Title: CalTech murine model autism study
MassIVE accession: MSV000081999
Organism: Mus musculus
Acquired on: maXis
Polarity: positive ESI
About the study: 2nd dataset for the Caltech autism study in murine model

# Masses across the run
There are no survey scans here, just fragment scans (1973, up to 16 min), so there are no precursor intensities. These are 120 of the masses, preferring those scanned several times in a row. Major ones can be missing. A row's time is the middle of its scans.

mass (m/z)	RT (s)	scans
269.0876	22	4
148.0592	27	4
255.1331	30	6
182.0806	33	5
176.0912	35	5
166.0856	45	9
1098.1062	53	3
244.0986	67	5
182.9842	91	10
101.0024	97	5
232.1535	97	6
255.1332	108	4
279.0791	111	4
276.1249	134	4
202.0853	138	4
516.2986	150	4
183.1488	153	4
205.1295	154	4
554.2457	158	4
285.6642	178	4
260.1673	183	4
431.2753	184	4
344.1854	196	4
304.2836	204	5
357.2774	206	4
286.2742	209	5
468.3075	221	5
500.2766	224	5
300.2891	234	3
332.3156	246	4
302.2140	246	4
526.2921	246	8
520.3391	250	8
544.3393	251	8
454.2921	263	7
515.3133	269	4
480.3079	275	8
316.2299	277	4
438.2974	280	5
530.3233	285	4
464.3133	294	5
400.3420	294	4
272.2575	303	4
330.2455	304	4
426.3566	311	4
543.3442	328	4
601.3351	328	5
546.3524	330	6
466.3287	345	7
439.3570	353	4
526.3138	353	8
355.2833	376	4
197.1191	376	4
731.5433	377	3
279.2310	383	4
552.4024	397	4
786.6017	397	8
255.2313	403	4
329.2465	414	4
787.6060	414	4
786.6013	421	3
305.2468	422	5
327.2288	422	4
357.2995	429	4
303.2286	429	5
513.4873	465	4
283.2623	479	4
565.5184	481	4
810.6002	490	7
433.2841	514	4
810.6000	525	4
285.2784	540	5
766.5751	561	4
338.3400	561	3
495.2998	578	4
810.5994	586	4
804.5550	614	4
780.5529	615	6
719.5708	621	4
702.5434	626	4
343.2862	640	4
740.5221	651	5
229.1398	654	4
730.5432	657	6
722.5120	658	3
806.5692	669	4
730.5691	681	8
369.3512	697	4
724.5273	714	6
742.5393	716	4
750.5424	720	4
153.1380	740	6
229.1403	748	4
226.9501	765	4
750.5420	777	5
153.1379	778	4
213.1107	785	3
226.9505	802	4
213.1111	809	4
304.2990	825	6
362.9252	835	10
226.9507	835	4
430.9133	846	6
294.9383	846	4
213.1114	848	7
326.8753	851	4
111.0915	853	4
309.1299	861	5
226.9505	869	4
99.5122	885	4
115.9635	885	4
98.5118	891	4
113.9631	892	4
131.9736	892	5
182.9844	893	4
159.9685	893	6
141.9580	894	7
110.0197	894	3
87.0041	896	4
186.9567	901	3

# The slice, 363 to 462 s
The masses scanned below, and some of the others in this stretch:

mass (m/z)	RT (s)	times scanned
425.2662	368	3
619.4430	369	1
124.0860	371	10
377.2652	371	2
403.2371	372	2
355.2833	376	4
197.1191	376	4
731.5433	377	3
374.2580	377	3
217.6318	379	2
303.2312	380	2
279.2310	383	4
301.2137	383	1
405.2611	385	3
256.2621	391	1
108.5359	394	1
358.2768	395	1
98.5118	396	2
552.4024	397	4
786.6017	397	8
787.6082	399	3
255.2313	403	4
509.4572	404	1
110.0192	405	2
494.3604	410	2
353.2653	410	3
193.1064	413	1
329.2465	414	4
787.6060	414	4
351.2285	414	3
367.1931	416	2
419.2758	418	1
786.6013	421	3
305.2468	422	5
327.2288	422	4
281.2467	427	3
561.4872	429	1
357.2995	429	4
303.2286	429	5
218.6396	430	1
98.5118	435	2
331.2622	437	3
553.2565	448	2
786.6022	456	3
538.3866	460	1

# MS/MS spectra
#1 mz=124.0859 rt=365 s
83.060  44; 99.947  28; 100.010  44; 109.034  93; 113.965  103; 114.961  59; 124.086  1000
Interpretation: Ion formula probably C6H10N3+. A better scan would help confirm this.

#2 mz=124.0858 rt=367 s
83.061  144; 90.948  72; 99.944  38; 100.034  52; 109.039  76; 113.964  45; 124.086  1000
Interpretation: Ion formula probably C6H10N3+. A better scan would help confirm this.

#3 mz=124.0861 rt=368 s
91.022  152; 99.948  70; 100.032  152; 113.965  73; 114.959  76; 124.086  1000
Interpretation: Ion formula probably C6H10N3+. A better scan would help confirm this.

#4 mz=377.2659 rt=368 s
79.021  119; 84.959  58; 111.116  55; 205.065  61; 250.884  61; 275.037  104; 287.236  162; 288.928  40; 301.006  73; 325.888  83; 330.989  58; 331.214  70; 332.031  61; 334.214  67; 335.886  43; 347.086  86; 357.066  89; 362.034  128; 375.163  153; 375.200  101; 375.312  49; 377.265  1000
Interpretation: The ion is C21H38NaO4+. This ion alone may not settle the call.

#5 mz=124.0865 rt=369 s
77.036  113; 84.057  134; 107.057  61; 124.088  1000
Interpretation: Likely formula C6H9N3 ([M+H]+, ion C6H10N3+).

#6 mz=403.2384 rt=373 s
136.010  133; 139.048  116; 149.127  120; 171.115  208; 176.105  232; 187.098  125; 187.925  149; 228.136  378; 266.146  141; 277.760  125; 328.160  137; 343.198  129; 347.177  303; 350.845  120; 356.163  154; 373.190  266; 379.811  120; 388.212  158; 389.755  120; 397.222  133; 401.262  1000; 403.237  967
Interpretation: Mass differences fit C4H8 to 347.177. Small ions: 149.127 C6H17N2O2+.

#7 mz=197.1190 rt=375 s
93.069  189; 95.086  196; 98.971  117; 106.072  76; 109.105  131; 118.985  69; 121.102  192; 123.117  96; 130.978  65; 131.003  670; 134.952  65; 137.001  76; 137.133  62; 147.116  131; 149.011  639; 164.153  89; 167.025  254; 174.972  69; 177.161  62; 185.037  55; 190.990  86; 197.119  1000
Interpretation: Small ions: 147.116 C11H15+, 137.133 C10H17+, 123.117 C9H15+, 95.086 C7H11+.

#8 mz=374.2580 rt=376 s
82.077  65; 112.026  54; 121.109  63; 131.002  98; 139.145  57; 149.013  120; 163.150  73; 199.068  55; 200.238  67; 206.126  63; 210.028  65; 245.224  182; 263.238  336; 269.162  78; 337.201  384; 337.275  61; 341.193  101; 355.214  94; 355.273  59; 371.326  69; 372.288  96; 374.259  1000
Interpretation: No confident match or formula.

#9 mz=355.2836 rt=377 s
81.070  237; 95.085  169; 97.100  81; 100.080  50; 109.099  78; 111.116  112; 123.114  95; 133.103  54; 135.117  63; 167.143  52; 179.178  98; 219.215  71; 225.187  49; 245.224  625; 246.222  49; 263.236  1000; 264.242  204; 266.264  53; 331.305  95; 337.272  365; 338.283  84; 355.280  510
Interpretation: Mass differences fit H2O to 337.272. Small ions: 135.117 C10H15+, 111.116 C8H15+, 97.100 C7H13+, 95.085 C7H11+, 81.070 C6H9+.

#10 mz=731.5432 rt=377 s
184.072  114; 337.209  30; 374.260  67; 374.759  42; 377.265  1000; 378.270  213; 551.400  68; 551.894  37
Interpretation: The ion is C42H76NaO8+.

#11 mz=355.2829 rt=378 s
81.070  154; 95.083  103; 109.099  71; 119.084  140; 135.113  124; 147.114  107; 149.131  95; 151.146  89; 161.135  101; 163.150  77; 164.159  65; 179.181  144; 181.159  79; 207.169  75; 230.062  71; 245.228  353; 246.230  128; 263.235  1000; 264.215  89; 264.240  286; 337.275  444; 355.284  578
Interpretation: Likely the lipid MG 18:2 (C21H38O4, [M+H]+).
Peak assignments: 355.284 C21H39O4+ (precursor) | 337.275 C21H37O3+ (loss of H2O) | 263.235 C18H31O+ (loss of C3H8O3) | 181.159 C12H21O+ | 149.131 C11H17+ | 81.070 C6H9+

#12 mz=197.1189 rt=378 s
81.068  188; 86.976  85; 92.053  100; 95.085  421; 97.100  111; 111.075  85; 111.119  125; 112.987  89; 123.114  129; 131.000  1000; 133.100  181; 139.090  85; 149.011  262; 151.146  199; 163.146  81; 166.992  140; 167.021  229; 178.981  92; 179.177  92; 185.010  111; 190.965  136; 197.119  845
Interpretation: Mass differences fit C3H2O3 to 111.119. Small ions: 95.085 C7H11+.

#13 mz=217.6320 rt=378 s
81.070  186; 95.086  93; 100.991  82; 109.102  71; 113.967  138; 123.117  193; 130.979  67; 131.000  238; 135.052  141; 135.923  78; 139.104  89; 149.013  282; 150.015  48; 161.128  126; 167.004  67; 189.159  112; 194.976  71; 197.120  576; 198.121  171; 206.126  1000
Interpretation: No confident match or formula.

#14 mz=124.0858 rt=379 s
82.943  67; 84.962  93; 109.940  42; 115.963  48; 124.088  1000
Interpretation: Ion formula probably C6H10N3+. A better scan would help confirm this.

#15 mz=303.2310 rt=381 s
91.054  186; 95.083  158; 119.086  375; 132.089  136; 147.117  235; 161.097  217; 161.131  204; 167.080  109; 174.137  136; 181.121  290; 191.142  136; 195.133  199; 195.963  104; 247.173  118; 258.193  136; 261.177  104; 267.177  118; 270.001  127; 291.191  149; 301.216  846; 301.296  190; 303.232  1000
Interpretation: The ion is C20H31O2+.

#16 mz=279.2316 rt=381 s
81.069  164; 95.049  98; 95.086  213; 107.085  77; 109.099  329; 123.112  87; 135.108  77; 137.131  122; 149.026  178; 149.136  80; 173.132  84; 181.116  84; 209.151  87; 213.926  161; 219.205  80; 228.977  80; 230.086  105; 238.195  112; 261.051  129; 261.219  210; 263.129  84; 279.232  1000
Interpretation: The ion is C18H31O2+.

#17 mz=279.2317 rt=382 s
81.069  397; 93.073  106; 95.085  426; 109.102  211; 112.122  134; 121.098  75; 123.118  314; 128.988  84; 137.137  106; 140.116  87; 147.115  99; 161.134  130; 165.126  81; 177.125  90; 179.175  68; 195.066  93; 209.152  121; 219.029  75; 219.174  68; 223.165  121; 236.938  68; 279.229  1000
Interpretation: The ion is C18H31O2+.

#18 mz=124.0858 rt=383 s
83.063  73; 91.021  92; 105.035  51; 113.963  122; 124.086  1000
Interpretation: Ion formula probably C6H10N3+. A better scan would help confirm this.

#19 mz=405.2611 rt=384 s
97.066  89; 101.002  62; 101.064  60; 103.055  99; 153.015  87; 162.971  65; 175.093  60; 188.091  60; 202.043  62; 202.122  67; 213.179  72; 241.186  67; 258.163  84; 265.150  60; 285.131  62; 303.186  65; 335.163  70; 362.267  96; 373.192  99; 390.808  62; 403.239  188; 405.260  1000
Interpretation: Small ions: 97.066 C6H9O+.

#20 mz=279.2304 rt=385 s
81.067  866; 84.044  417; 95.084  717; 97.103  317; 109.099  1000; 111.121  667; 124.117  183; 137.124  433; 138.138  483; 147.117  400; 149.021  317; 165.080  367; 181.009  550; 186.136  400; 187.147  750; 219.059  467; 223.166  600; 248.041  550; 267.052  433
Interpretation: Mass differences fit C4H8 to 223.166. Small ions: 147.117 C11H15+.

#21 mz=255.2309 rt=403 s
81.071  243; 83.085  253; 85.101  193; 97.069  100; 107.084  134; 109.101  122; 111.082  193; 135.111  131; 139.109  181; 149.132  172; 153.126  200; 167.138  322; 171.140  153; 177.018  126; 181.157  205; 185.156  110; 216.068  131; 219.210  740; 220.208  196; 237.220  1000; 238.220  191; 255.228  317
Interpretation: The ion is C16H31O2+.
Peak assignments: 255.228 C16H31O2+ (precursor) | 237.220 C16H29O+ (loss of H2O) | 219.210 C16H27+ (loss of 2 H2O) | 181.157 C12H21O+ (loss of C4H10O) | 153.126 C10H17O+ | 109.101 C8H13+ | 107.084 C8H11+ | 85.101 C6H13+ | 83.085 C6H11+

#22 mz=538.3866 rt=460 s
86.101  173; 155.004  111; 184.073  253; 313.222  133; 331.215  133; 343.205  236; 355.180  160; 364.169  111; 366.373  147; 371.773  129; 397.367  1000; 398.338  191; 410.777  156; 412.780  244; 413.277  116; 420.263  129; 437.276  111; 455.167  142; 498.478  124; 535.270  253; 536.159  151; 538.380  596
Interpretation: Formula only (level 4): ion C27H57NO7P+; adduct uncertain.
Peak assignments: 538.380 C27H57NO7P+ (precursor) | 397.367 C25H49O3+ | 366.373 C24H48NO+ | 184.073 C5H15NO4P+

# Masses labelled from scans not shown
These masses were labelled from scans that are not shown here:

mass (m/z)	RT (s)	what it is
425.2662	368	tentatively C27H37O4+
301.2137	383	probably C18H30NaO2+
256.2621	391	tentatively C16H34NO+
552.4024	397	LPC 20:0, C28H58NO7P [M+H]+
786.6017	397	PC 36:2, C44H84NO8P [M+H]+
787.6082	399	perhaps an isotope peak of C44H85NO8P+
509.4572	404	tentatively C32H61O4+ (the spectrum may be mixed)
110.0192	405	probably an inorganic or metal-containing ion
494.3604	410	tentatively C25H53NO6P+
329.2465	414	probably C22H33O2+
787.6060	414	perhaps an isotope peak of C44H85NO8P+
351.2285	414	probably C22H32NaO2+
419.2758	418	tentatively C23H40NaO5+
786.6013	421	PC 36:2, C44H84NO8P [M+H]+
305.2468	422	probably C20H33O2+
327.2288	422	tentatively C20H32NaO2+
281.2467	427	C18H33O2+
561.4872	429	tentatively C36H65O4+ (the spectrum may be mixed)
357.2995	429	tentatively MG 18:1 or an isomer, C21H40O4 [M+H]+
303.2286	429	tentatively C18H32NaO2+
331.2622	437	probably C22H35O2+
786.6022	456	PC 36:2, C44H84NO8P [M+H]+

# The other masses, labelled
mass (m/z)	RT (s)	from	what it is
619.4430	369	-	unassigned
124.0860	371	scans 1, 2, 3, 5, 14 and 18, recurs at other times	probably C6H9N3 [M+H]+ (perhaps background, or a peak's tail)
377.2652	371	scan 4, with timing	probably [M+Na]+ of the molecule that gives 355.2833 (likely MG 18:2)
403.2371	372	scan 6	unassigned
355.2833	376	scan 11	likely MG 18:2, C21H38O4 [M+H]+
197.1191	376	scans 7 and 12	unassigned
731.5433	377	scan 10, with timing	probably [2M+Na]+ of the molecule that gives 355.2833 (likely MG 18:2)
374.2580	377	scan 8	unassigned
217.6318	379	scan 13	unassigned
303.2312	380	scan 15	probably C20H31O2+
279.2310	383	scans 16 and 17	probably C18H31O2+
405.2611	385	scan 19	unassigned
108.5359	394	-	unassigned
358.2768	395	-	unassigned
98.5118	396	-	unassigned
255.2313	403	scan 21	C16H31O2+
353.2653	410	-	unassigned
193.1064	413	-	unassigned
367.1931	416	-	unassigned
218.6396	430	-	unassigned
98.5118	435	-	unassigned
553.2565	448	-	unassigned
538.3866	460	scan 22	C27H57NO7P+

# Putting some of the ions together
- At 376 s, 3 masses probably come from one molecule, likely MG 18:2 (C21H38O4): 355.2833 [M+H]+, 377.2652 [M+Na]+ and 731.5433 [2M+Na]+.